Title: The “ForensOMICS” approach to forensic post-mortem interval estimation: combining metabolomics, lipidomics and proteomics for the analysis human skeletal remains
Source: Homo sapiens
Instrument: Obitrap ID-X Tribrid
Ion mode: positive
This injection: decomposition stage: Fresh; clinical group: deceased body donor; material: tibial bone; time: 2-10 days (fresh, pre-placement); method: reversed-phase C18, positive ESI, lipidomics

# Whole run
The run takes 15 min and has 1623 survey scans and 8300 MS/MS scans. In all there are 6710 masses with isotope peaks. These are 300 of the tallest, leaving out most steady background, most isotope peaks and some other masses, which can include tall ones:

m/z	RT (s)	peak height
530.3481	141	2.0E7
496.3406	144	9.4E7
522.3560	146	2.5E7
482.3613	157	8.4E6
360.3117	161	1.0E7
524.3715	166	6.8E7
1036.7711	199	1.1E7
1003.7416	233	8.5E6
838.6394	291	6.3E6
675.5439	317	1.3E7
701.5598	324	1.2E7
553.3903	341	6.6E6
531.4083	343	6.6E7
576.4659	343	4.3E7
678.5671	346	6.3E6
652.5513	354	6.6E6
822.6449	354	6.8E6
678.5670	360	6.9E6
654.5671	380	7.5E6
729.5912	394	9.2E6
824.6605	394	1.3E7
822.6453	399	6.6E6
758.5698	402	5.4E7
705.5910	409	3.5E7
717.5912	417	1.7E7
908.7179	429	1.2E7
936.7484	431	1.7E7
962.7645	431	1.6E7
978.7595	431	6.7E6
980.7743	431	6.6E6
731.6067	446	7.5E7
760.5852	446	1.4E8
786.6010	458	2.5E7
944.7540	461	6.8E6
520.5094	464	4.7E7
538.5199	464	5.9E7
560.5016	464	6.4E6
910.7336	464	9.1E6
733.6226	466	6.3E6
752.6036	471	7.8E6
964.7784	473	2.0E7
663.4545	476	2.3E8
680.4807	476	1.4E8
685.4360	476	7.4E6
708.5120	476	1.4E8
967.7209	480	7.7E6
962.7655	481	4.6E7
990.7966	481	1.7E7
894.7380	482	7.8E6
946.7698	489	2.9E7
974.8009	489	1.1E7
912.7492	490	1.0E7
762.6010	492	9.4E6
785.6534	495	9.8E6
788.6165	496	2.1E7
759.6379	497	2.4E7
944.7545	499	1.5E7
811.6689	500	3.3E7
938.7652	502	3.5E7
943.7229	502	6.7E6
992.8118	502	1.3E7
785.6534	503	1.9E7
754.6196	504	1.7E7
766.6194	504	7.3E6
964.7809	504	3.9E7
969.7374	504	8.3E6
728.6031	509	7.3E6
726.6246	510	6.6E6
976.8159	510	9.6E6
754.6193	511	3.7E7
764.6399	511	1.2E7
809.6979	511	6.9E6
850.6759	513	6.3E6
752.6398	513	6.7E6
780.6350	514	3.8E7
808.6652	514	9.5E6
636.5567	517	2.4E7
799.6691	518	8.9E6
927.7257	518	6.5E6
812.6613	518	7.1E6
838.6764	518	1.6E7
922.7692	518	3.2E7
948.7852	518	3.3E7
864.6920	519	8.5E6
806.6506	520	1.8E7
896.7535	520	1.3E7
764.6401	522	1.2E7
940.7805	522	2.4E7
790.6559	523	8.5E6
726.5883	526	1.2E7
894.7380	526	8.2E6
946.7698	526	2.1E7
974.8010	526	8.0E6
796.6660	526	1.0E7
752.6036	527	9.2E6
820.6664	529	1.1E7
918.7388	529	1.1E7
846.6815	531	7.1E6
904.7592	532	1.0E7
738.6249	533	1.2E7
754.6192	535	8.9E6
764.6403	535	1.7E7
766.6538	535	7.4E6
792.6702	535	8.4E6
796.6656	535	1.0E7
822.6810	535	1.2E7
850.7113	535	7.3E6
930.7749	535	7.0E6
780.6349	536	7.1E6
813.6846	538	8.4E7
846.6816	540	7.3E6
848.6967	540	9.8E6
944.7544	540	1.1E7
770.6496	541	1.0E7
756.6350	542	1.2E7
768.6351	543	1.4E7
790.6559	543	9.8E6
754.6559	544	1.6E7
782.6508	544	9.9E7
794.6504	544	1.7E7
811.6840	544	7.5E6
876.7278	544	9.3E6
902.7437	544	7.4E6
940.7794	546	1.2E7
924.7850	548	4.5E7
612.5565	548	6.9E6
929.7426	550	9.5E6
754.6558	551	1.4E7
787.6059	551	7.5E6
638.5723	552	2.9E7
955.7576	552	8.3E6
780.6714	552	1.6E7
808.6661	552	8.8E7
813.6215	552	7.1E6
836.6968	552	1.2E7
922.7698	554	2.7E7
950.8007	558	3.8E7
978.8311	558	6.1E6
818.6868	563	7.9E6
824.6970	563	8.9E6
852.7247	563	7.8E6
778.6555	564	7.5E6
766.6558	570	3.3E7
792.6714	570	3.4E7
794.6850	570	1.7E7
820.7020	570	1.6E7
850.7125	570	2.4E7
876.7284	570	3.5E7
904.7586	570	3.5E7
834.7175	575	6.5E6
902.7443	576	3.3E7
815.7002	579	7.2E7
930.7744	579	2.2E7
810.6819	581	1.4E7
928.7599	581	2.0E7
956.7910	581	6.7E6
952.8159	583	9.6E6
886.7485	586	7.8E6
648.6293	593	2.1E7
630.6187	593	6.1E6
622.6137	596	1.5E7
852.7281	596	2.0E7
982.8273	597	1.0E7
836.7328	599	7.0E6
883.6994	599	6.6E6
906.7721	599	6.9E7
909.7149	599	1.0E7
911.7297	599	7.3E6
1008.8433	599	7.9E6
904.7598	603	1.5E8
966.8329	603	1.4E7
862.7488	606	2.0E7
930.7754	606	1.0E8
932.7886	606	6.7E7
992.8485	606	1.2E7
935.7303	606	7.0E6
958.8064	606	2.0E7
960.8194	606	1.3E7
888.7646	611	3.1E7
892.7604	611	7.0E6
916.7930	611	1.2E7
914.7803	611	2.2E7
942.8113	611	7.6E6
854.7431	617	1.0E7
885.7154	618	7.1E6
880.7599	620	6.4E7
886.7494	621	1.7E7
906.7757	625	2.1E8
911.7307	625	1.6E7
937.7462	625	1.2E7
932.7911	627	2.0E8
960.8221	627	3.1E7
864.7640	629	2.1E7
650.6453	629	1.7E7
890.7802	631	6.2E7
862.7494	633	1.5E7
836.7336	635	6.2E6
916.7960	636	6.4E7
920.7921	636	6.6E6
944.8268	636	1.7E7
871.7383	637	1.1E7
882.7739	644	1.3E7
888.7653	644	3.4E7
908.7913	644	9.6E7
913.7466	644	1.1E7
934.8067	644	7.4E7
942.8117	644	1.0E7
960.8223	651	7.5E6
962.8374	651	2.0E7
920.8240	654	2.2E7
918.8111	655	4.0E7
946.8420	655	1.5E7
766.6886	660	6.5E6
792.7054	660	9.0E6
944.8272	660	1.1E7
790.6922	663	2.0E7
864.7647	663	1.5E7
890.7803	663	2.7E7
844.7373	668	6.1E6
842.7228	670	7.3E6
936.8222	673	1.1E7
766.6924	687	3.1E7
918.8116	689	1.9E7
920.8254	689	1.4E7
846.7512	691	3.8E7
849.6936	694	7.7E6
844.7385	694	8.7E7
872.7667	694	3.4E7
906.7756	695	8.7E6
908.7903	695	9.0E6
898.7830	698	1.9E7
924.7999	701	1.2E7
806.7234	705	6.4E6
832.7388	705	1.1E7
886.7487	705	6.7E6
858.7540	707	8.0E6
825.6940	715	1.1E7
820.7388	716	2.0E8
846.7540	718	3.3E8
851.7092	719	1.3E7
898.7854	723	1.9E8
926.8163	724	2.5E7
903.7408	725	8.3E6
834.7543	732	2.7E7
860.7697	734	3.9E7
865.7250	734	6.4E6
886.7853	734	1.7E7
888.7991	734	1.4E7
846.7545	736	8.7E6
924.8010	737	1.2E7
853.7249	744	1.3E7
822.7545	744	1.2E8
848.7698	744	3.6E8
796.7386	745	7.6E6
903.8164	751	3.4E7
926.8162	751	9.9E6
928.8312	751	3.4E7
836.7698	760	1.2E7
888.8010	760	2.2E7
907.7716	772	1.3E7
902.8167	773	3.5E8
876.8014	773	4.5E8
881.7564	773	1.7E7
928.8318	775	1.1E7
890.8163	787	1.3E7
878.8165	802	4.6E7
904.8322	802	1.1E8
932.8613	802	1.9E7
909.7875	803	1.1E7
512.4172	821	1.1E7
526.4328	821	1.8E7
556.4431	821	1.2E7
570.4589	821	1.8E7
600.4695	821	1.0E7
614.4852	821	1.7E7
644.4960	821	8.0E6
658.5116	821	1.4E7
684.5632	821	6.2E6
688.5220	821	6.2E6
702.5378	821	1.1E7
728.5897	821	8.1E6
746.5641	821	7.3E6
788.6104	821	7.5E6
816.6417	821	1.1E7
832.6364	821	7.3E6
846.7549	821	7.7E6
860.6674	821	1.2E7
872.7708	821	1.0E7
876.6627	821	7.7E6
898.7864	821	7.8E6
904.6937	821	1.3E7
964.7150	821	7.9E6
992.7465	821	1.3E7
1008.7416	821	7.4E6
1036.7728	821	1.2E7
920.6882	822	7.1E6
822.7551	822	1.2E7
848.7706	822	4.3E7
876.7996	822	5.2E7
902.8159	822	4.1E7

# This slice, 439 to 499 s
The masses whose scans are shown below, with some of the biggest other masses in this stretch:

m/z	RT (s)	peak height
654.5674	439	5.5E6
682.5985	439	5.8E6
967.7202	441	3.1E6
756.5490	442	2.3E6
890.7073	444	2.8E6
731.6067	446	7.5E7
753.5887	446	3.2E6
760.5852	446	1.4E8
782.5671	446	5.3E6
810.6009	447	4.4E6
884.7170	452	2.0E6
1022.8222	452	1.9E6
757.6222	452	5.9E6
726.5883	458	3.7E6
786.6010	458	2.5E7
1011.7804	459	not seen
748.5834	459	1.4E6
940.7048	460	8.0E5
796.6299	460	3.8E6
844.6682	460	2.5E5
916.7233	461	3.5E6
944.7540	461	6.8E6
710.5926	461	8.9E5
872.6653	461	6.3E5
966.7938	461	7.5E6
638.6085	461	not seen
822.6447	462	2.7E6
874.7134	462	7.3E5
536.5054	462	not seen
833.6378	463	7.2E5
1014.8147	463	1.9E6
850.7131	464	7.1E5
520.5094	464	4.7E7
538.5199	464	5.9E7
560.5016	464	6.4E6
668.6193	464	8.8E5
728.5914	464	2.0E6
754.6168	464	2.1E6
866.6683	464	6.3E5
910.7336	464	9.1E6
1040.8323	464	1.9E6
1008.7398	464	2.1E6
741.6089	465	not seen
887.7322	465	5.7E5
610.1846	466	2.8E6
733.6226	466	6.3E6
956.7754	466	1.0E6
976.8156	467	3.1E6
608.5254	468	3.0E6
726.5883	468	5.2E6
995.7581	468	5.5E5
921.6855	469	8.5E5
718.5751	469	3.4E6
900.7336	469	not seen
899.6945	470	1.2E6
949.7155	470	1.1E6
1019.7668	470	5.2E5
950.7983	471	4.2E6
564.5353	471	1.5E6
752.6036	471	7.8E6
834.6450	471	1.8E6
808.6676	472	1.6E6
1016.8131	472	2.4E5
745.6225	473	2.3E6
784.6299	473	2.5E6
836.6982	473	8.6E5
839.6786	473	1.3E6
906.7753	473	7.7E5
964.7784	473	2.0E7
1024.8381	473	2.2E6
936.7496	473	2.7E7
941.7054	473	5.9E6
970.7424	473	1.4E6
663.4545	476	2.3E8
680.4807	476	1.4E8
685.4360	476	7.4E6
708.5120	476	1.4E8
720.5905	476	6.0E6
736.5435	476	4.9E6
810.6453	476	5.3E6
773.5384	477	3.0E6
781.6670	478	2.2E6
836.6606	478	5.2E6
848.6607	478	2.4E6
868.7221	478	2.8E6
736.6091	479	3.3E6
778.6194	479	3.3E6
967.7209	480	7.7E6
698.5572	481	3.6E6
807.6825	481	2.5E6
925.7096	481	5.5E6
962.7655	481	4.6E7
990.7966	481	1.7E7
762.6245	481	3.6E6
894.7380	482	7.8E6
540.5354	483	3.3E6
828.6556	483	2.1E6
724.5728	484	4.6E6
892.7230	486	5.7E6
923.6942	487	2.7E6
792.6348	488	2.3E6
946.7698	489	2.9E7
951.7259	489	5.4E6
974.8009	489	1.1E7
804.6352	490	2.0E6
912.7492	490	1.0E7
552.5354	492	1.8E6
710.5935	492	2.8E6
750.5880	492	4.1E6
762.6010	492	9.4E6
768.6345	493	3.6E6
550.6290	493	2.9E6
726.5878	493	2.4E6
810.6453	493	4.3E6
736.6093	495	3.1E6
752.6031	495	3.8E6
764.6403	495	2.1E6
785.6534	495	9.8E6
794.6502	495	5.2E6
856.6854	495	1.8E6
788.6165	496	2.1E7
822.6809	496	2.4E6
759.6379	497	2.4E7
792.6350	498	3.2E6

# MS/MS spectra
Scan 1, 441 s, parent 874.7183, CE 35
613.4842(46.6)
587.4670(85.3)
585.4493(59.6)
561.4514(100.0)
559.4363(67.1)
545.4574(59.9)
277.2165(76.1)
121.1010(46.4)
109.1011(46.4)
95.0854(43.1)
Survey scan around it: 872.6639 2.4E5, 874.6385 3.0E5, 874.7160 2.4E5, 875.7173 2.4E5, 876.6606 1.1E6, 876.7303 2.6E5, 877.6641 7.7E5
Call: Tentative composition C53H96NO8+. A better scan would help confirm this. The spectrum may be mixed.
Annotated peaks:
95.0854 = C7H11+
109.1011 = C8H13+
277.2165 = C18H29O2+
545.4574 = C35H61O4+
559.4363 = C35H59O5+
561.4514 = C35H61O5+
585.4493 = C37H61O5+
587.4670 = C37H63O5+
613.4842 = C39H65O5+

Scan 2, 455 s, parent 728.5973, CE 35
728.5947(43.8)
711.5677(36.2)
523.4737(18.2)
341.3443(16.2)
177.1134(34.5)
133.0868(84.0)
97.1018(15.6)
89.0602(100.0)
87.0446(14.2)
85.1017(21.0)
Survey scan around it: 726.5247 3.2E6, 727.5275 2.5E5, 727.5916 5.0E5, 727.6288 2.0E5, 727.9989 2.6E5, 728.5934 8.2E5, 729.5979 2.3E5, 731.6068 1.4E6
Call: Precursor loses NH3 to 711.5677. Small ions: 97.1018 C7H13+, 89.0602 C4H9O2+, 87.0446 C4H7O2+, 85.1017 C6H13+. Possible markers: 89.0602 (polyethylene glycol unit).

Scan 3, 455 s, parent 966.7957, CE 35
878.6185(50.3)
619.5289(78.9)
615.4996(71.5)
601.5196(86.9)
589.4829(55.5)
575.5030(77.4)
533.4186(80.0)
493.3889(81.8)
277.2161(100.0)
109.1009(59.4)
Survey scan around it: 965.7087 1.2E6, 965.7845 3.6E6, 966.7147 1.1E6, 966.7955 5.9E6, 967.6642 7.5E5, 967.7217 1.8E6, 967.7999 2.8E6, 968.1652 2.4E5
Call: Small ions: 109.1009 C8H13+.

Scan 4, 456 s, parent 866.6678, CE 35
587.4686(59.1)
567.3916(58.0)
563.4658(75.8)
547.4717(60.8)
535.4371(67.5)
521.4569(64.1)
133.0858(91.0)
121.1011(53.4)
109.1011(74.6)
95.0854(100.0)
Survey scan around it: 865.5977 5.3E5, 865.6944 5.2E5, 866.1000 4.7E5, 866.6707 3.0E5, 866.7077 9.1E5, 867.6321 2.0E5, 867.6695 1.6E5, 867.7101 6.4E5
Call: Small ions: 109.1011 C8H13+, 95.0854 C7H11+. The spectrum may be mixed.

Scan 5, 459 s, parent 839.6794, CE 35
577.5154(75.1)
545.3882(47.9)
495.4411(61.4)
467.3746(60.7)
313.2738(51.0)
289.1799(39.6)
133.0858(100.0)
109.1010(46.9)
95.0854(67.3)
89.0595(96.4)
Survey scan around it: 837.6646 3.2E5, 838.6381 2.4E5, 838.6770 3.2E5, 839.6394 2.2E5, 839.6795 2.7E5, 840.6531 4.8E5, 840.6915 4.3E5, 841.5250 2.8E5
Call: Small ions: 109.1010 C8H13+, 95.0854 C7H11+, 89.0595 C4H9O2+. Possible markers: 89.0595 (polyethylene glycol unit).

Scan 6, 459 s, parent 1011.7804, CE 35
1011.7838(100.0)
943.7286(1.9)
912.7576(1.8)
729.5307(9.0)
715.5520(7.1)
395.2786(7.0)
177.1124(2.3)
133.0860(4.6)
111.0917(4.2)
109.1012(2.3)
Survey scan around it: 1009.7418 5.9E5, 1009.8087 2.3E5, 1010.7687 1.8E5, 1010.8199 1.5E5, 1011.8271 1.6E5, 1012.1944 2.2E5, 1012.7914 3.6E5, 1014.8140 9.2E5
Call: Small ions: 111.0917 C6H11N2+, 109.1012 C8H13+.

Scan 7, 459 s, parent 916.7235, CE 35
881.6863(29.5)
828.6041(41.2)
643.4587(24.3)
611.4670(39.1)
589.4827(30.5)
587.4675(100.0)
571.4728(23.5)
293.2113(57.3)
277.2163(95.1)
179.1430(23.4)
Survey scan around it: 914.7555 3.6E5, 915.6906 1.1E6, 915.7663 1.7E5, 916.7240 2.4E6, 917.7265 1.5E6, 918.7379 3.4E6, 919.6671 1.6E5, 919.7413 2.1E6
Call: Tentative composition C55H98NO9+.
Annotated peaks:
179.1430 = C12H19O+
277.2163 = C18H29O2+
293.2113 = C18H29O3+
571.4728 = C37H63O4+
587.4675 = C37H63O5+
589.4827 = C37H65O5+
611.4670 = C39H63O5+
643.4587 = C39H63O7+
881.6863 = C55H93O8+

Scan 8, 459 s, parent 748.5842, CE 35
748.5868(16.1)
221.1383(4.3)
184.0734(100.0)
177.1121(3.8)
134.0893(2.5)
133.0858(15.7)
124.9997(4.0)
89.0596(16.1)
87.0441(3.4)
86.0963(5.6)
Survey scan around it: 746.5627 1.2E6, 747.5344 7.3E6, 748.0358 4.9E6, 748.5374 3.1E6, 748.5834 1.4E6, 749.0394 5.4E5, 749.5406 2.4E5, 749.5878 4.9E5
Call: Lipid PC 33:0 (C41H82NO8P, [M+H]+); chains and positions are not fixed. A better scan would help confirm this. The spectrum may be mixed.
Annotated peaks:
86.0963 = C5H12N+
184.0734 = C5H15NO4P+
748.5868 = C41H83NO8P+ (precursor)

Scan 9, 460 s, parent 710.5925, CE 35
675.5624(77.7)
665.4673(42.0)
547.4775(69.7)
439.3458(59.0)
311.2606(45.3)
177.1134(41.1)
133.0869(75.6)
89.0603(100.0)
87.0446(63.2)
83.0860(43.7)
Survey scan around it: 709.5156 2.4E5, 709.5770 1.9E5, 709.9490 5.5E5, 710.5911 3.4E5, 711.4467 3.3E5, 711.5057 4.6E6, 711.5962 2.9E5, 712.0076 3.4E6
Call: Tentative composition C42H80NO7+. The spectrum may be mixed.
Annotated peaks:
83.0860 = C6H11+
87.0446 = C4H7O2+
311.2606 = C22H33N+•

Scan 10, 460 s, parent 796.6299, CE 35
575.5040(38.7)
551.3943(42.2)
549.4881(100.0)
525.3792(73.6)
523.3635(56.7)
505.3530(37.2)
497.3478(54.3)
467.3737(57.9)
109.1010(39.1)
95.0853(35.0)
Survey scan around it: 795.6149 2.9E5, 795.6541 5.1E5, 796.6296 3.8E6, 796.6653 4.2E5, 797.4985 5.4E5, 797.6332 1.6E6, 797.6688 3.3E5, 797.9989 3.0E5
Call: Tentative composition C46H86NO9+.
Annotated peaks:
95.0853 = C7H11+
109.1010 = C8H13+
467.3737 = C28H51O5+
497.3478 = C28H49O7+
523.3635 = C30H51O7+
525.3792 = C30H53O7+
549.4881 = C35H65O4+
551.3943 = C32H55O7+
575.5040 = C37H67O4+

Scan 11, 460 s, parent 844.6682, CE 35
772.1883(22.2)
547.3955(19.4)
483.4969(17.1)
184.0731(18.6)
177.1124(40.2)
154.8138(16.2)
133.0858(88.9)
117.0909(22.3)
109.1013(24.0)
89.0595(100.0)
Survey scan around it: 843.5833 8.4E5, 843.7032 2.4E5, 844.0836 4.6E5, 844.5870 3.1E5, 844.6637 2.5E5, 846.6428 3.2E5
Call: Small ions: 109.1013 C8H13+, 89.0595 C4H9O2+. Possible markers: 89.0595 (polyethylene glycol unit). The spectrum may be mixed.

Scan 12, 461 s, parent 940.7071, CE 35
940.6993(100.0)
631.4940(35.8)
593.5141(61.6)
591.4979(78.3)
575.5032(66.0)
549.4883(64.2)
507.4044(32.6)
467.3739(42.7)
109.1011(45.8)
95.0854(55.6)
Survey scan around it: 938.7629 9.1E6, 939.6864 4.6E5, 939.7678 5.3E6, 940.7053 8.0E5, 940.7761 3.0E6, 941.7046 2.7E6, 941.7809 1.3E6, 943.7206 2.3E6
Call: Small ions: 109.1011 C8H13+, 95.0854 C7H11+. The spectrum may be mixed.

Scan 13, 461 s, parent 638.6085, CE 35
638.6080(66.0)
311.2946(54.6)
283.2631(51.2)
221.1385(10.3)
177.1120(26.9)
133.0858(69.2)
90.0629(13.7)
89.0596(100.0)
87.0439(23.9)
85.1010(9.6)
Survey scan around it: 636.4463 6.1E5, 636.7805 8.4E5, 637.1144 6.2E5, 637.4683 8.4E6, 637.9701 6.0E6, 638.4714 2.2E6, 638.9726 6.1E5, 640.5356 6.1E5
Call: Ion formula C40H80NO4+; adduct and structure open. A better scan would help confirm this.
Annotated peaks:
85.1010 = C6H13+
87.0439 = C4H7O2+
283.2631 = C18H35O2+
311.2946 = C20H39O2+
638.6080 = C40H80NO4+ (precursor)

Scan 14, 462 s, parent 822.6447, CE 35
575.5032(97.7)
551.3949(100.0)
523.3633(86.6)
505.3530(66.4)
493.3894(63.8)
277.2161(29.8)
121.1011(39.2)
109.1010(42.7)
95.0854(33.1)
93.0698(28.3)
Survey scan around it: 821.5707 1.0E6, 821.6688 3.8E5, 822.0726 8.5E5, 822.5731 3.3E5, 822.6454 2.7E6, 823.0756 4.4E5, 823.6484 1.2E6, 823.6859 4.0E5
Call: Small ions: 109.1010 C8H13+, 95.0854 C7H11+, 93.0698 C7H9+.

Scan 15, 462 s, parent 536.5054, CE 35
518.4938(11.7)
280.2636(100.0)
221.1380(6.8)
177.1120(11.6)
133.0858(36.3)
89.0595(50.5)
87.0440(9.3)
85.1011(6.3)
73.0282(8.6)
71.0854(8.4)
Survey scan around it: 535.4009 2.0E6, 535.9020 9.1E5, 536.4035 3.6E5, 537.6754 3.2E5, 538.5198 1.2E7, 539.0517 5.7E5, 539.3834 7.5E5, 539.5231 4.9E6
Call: Precursor loses H2O to 518.4938. Small ions: 89.0595 C4H9O2+, 87.0440 C4H7O2+, 85.1011 C6H13+, 73.0282 C3H5O2+, 71.0854 C5H11+. Possible markers: 89.0595 (polyethylene glycol unit).

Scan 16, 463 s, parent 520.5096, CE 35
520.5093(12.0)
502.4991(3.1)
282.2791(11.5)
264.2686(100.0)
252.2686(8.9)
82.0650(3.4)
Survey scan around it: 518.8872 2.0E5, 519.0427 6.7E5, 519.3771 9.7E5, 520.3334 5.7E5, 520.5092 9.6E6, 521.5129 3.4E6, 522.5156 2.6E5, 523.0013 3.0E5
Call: Ion formula C34H66NO2+; adduct and structure open. Class: Sphingolipids.
Annotated peaks:
252.2686 = C17H34N+
264.2686 = C18H34N+
282.2791 = C18H36NO+
520.5093 = C34H66NO2+ (precursor)

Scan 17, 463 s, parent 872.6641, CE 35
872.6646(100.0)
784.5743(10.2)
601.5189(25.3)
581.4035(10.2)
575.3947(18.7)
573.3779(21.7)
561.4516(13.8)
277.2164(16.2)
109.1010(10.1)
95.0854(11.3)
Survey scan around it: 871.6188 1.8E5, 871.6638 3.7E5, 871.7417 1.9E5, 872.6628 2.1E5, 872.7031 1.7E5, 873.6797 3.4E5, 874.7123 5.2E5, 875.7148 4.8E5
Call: Small ions: 109.1010 C8H13+, 95.0854 C7H11+.

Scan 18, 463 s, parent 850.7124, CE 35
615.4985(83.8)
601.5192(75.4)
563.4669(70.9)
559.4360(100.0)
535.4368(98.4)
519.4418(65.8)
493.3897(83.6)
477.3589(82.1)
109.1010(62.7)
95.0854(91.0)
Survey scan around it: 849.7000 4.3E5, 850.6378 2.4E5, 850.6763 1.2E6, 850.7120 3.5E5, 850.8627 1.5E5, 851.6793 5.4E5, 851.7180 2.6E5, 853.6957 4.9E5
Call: Tentative composition C51H96NO8+. The spectrum may be mixed.
Annotated peaks:
95.0854 = C7H11+
109.1010 = C8H13+
477.3589 = C29H49O5+
493.3897 = C30H53O5+
519.4418 = C33H59O4+
535.4368 = C33H59O5+
563.4669 = C35H63O5+
601.5192 = C39H69O4+

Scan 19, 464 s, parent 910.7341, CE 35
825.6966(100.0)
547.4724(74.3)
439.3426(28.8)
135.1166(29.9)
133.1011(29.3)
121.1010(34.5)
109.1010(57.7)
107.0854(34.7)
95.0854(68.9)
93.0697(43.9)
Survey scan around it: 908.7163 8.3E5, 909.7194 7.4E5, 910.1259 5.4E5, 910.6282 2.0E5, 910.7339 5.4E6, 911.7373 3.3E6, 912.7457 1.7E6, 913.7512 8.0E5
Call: Small ions: 135.1166 C10H15+, 109.1010 C8H13+, 107.0854 C8H11+, 95.0854 C7H11+, 93.0697 C7H9+.

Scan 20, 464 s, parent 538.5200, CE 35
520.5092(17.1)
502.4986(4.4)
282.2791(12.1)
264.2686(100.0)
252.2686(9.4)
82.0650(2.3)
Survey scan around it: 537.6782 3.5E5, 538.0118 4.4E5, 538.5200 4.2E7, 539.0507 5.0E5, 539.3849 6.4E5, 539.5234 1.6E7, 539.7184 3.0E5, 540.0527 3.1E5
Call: Level 3: Cer 18:1;O2/16:0 | C34H67NO3 | [M+H]+. Double-bond positions are not determined.
Annotated peaks:
252.2686 = C17H34N+
264.2686 = C18H34N+
282.2791 = C18H36NO+
502.4986 = C34H64NO+
520.5092 = C34H66NO2+

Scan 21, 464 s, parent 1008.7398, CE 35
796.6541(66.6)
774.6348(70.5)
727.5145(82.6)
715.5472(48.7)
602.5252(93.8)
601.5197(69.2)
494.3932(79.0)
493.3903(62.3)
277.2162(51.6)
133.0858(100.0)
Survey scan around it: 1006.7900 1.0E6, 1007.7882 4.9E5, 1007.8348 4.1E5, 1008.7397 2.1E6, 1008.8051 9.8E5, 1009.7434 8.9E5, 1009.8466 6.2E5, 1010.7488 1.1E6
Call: Unassigned.

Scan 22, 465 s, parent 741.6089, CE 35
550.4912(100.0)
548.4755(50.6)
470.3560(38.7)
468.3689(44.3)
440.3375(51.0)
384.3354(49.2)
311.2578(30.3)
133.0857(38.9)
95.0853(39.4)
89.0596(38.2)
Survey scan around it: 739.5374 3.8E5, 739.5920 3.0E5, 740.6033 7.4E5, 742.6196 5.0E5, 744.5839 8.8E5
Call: Small ions: 95.0853 C7H11+, 89.0596 C4H9O2+. Possible markers: 89.0596 (polyethylene glycol unit).

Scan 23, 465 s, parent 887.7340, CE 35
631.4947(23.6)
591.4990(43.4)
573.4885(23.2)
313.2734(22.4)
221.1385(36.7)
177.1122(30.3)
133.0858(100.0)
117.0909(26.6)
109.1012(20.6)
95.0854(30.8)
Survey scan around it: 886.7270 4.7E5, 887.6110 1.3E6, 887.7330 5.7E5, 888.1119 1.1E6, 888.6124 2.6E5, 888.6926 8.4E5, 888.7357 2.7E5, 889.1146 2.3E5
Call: Small ions: 109.1012 C8H13+, 95.0854 C7H11+. The spectrum may be mixed.

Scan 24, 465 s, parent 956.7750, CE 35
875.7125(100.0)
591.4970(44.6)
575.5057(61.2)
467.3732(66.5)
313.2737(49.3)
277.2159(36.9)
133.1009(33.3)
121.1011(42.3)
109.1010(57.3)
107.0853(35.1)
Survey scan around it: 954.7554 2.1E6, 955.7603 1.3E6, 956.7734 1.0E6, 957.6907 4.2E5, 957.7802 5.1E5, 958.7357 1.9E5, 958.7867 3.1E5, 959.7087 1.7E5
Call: Small ions: 109.1010 C8H13+, 107.0853 C8H11+.

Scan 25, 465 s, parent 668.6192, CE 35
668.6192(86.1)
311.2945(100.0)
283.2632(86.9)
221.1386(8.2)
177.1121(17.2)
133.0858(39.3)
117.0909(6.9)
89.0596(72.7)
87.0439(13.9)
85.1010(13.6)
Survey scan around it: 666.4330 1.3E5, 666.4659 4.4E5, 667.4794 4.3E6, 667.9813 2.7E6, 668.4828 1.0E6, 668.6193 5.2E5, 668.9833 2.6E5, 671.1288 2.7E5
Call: Tentative composition C41H82NO5+. The spectrum may be mixed.
Annotated peaks:
85.1010 = C6H13+
87.0439 = C4H7O2+
117.0909 = C6H13O2+
283.2632 = C18H35O2+
311.2945 = C20H39O2+
668.6192 = C41H82NO5+ (precursor)

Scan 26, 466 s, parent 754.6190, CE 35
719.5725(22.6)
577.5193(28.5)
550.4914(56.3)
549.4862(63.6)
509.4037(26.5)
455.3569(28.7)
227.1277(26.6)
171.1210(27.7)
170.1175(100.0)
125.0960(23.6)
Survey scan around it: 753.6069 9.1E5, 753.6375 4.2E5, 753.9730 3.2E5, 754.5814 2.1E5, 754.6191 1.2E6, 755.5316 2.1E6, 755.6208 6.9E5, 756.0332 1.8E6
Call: Tentative composition C44H84NO8+. A better scan would help confirm this.
Annotated peaks:
125.0960 = C8H13O+
170.1175 = C9H16NO2+
227.1277 = C12H19O4+
509.4037 = C27H57O8+
549.4862 = C35H65O4+
577.5193 = C37H69O4+

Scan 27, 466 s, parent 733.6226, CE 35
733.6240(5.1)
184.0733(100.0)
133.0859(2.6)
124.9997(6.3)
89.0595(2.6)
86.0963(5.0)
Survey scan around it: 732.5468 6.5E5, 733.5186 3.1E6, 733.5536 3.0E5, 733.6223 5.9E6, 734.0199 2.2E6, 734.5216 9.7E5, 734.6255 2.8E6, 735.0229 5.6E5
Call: Lipid: SM 36:0;O2 (C41H85N2O6P, [M+H]+). Only the total of carbons and double bonds is known.
Annotated peaks:
86.0963 = C5H12N+
124.9997 = C2H6O4P+
184.0733 = C5H15NO4P+
733.6240 = C41H86N2O6P+ (precursor)

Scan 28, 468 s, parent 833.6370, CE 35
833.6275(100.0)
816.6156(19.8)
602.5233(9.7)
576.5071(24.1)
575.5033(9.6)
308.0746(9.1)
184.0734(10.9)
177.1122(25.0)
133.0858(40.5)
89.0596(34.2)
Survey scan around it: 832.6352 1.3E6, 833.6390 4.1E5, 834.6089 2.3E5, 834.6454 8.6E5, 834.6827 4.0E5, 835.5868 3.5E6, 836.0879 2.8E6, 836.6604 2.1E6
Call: [M+NH4]+ of C42H86O14; a weak lead is CCCCCCCCCCCCCCCCOCCOCCOCCOCCOCCOCCOCCOCCOCCOCCOCCOCCOCCO or something close to it. What was isolated is the M+1 isotope of that ion.

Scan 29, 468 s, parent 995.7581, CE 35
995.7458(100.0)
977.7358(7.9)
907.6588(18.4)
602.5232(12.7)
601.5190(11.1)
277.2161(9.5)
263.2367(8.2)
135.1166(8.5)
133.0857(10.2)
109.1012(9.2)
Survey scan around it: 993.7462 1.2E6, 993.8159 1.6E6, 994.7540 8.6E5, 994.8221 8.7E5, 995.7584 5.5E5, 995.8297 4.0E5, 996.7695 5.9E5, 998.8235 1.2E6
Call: Small ions: 135.1166 C10H15+, 109.1012 C8H13+.

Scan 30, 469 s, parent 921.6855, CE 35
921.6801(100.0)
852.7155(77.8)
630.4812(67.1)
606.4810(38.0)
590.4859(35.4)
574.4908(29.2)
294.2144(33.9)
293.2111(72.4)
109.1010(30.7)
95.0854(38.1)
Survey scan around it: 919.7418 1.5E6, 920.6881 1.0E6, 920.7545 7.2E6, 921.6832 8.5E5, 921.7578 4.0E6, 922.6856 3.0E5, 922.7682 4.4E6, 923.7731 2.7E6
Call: Small ions: 109.1010 C8H13+, 95.0854 C7H11+. The spectrum may be mixed.

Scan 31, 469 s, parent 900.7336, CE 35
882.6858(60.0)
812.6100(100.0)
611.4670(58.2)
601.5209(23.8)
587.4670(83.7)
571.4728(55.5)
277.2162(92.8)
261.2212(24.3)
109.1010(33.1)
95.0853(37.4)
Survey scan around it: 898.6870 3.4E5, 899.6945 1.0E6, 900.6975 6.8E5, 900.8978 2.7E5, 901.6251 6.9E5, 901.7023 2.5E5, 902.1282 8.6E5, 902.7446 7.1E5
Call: Small ions: 109.1010 C8H13+, 95.0853 C7H11+.

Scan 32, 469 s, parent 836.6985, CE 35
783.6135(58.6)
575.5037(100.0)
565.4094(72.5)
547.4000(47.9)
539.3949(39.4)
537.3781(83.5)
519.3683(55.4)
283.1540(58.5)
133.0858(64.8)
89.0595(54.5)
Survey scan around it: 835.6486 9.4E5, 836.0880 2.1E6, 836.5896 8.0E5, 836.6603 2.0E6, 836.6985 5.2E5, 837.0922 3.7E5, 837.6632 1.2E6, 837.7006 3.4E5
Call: Tentative composition C50H94NO8+. The spectrum may be mixed.
Annotated peaks:
283.1540 = C15H23O5+
537.3781 = C31H53O7+
539.3949 = C31H55O7+
565.4094 = C33H57O7+
575.5037 = C37H67O4+

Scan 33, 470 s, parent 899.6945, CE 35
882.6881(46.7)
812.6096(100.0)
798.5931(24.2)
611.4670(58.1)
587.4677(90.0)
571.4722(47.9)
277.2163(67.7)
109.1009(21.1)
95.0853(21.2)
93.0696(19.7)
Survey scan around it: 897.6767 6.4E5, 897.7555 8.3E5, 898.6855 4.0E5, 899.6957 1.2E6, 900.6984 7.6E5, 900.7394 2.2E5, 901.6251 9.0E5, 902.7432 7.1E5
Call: Small ions: 109.1009 C8H13+, 95.0853 C7H11+, 93.0696 C7H9+.

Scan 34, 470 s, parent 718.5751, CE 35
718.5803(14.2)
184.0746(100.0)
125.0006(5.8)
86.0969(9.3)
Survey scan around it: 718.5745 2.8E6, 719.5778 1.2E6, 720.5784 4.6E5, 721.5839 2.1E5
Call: Likely formula C40H80NO7P ([M+H]+, ion C40H81NO7P+). Class: Glycerophospholipids.
Annotated peaks:
86.0969 = C5H12N+
125.0006 = C2H6O4P+
184.0746 = C12H10NO+
718.5803 = C40H81NO7P+ (precursor)

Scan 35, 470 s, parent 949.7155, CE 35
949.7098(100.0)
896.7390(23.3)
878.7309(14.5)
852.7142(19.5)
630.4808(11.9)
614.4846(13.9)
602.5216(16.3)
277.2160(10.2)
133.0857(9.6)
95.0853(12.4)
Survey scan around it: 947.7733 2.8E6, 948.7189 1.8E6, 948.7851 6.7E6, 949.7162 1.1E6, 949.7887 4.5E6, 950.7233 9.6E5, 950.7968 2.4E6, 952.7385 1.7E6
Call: Tentative composition C57H98NaO9+. Another ion of the same compound would help confirm this. The spectrum may be mixed.
Annotated peaks:
95.0853 = C7H11+
277.2160 = C18H29O2+
614.4846 = C37H67NaO5+•
630.4808 = C37H67NaO6+•
949.7098 = C57H98NaO9+ (precursor)

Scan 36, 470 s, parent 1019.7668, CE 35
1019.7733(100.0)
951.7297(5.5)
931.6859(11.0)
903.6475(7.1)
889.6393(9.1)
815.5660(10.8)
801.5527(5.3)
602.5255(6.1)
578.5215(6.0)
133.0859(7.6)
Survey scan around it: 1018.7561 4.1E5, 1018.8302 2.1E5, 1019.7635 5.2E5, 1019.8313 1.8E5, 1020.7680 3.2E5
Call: No confident match or formula.

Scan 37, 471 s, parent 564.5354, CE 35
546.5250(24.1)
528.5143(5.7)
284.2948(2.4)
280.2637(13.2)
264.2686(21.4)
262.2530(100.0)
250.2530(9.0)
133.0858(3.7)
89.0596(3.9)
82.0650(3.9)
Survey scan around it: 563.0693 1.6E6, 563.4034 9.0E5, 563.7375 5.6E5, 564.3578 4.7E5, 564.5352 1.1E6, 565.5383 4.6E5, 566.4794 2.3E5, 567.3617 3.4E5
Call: Tentatively the lipid Cer 36:2;O2 (C36H69NO3, [M+H]+).
Annotated peaks:
250.2530 = C17H32N+
262.2530 = C18H32N+
264.2686 = C18H34N+
280.2637 = C18H34NO+
528.5143 = C36H66NO+
546.5250 = C36H68NO2+

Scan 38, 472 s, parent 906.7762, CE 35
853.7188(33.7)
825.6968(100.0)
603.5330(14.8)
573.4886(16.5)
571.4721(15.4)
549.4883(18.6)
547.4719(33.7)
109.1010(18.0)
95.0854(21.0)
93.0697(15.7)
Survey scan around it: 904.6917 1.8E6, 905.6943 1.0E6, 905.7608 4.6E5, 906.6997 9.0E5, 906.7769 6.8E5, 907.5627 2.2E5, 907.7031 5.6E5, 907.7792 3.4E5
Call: Tentative composition C55H104NO8+. The spectrum may be mixed.
Annotated peaks:
93.0697 = C7H9+
95.0854 = C7H11+
109.1010 = C8H13+
547.4719 = C35H63O4+
549.4883 = C35H65O4+
573.4886 = C37H65O4+
603.5330 = C39H71O4+
825.6968 = C53H93O6+

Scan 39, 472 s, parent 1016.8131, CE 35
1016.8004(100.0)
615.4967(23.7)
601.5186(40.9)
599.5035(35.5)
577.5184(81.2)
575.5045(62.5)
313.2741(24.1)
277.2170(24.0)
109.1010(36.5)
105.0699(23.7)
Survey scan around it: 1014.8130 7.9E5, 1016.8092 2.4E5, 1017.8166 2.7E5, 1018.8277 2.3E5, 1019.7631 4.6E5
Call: Small ions: 109.1010 C8H13+, 105.0699 C8H9+.

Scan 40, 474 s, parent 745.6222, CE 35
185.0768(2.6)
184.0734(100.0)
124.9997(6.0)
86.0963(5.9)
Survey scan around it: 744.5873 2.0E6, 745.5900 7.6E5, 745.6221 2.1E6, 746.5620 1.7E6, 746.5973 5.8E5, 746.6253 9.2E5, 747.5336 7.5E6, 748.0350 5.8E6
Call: SM 37:1;O2, C42H85N2O6P, [M+H]+; sphingomyelin by its class-specific fragments. Sum composition; the individual chains are not resolved.
Annotated peaks:
86.0963 = C5H12N+
124.9997 = C2H6O4P+
184.0734 = C5H15NO4P+

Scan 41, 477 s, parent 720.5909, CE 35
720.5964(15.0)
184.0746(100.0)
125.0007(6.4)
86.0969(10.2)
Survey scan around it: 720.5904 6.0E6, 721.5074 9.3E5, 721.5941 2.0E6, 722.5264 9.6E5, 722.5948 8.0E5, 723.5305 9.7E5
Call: Likely formula C40H82NO7P ([M+H]+, ion C40H83NO7P+). Class: Glycerophospholipids.
Annotated peaks:
86.0969 = C5H12N+
125.0007 = C2H6O4P+
184.0746 = C12H10NO+
720.5964 = C40H83NO7P+ (precursor)

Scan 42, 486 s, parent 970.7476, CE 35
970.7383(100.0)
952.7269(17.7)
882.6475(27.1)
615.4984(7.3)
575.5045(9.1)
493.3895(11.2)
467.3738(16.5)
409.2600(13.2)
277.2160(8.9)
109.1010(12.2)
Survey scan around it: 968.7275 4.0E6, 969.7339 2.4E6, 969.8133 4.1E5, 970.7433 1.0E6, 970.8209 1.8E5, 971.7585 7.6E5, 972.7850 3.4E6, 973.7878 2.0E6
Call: Small ions: 109.1010 C8H13+.

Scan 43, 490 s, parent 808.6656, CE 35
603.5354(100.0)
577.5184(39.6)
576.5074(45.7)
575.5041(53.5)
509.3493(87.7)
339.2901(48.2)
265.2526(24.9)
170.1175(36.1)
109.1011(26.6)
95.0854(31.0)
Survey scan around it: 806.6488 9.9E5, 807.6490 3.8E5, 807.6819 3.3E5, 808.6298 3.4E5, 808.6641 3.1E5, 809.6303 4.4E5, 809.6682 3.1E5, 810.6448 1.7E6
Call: Tentative composition C48H90NO8+. A better scan would help confirm this. The spectrum may be mixed.
Annotated peaks:
95.0854 = C7H11+
109.1011 = C8H13+
170.1175 = C9H16NO2+
265.2526 = C18H33O+
339.2901 = C21H39O3+
509.3493 = C29H49O7+
575.5041 = C37H67O4+
576.5074 = C37H68O4+•
577.5184 = C37H69O4+
603.5354 = C39H71O4+

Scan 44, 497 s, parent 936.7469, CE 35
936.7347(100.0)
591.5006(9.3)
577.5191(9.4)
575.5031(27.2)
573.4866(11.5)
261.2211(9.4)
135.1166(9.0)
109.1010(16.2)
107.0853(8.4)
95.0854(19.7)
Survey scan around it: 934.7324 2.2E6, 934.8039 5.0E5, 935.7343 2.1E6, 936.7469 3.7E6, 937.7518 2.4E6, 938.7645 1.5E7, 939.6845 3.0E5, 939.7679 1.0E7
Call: Small ions: 135.1166 C10H15+, 109.1010 C8H13+, 107.0853 C8H11+, 95.0854 C7H11+.

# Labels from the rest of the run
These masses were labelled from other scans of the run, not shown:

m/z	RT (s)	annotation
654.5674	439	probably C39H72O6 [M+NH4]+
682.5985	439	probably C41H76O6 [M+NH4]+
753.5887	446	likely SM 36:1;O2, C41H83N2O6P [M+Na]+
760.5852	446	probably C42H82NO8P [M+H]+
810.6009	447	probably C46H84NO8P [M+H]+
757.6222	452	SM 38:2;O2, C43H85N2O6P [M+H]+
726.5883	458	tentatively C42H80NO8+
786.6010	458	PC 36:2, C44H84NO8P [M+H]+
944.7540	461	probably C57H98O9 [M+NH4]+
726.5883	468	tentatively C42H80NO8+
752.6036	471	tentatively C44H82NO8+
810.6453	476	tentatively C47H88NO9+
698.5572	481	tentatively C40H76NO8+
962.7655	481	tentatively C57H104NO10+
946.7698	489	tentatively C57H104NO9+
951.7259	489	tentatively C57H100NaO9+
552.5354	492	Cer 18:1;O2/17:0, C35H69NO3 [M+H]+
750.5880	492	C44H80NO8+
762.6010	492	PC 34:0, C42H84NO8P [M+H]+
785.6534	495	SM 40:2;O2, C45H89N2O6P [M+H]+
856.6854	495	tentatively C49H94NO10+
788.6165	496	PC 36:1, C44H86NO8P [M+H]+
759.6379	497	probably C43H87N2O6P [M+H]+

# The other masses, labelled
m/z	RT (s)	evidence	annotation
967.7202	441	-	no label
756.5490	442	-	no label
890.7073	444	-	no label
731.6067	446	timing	probably [M+H]+ of the molecule that gives 753.5887 (likely SM 36:1;O2)
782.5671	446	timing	probably [M+Na]+ of the molecule that gives 760.5852 (C42H82NO8P)
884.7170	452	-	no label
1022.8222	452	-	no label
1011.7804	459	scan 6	no label
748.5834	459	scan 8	likely PC 33:0, C41H82NO8P [M+H]+ (the spectrum may be mixed)
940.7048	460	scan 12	no label
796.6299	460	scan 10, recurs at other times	tentatively C46H86NO9+ (perhaps background, or a peak's tail)
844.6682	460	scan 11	no label
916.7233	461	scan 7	tentatively C55H98NO9+
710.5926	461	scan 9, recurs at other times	tentatively C42H80NO7+ (the spectrum may be mixed) (perhaps background, or a peak's tail)
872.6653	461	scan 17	no label
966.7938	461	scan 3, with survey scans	probably an isotope peak of 964.7784
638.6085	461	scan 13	probably C40H80NO4+ (not in the survey scan, so doubtful)
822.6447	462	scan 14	no label
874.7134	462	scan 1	tentatively C53H96NO8+ (the spectrum may be mixed)
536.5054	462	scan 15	no label
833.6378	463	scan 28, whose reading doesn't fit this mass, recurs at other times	no label (perhaps background, or a peak's tail)
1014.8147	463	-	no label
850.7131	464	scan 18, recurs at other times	tentatively C51H96NO8+ (the spectrum may be mixed) (perhaps background, or a peak's tail)
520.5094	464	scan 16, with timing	probably [M+H-H2O]+ of the molecule that gives 538.5199 (Cer 18:1;O2/16:0)
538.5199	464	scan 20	Cer 18:1;O2/16:0, C34H67NO3 [M+H]+
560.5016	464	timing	probably [M+Na]+ of the molecule that gives 538.5199 (Cer 18:1;O2/16:0)
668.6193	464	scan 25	tentatively C41H82NO5+ (the spectrum may be mixed)
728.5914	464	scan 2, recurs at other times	no label (perhaps background, or a peak's tail)
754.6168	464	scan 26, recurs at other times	tentatively C44H84NO8+ (perhaps background, or a peak's tail)
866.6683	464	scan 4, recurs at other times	no label (perhaps background, or a peak's tail)
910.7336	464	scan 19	no label
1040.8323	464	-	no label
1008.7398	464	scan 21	no label
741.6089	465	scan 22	no label
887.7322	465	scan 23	no label
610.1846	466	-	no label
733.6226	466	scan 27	SM 36:0;O2, C41H85N2O6P [M+H]+
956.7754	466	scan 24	no label
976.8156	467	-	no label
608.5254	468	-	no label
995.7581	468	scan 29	no label
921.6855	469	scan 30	no label
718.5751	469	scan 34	probably C40H80NO7P [M+H]+
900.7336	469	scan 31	no label
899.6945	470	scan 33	no label
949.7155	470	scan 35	tentatively C57H98NaO9+ (the spectrum may be mixed)
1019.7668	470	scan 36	no label
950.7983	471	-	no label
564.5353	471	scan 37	tentatively Cer 36:2;O2, C36H69NO3 [M+H]+
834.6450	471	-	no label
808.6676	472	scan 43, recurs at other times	tentatively C48H90NO8+ (the spectrum may be mixed) (perhaps background, or a peak's tail)
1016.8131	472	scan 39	no label
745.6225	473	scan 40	SM 37:1;O2, C42H85N2O6P [M+H]+
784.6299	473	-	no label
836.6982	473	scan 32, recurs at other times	tentatively C50H94NO8+ (the spectrum may be mixed) (perhaps background, or a peak's tail)
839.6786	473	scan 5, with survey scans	probably an isotope peak of 838.6747
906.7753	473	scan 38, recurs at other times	tentatively C55H104NO8+ (the spectrum may be mixed) (perhaps background, or a peak's tail)
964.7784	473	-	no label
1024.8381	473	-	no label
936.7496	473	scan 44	no label
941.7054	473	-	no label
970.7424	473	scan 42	no label
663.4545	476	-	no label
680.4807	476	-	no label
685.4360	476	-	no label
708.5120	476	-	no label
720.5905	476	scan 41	probably C40H82NO7P [M+H]+
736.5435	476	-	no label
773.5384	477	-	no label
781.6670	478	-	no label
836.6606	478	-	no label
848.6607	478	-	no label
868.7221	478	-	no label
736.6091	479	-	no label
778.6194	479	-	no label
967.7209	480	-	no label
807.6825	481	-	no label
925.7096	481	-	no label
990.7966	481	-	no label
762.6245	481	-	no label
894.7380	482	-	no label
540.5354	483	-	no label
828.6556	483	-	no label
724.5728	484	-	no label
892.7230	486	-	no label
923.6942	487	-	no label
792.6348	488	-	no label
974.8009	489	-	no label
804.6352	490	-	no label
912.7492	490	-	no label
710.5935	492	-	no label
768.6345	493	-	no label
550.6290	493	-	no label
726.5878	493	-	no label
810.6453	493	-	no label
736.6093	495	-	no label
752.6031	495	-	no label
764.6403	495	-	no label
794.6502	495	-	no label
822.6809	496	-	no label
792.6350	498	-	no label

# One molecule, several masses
- At 446 s, 2 masses probably come from one molecule, likely SM 36:1;O2 (C41H83N2O6P): 753.5887 [M+Na]+ and 731.6067 [M+H]+.
- At 446 s, 2 masses probably come from one molecule, C42H82NO8P: 760.5852 [M+H]+ and 782.5671 [M+Na]+.
- At 464 s, 3 masses probably come from one molecule, Cer 18:1;O2/16:0 (C34H67NO3): 538.5199 [M+H]+, 560.5016 [M+Na]+ and 520.5094 [M+H-H2O]+.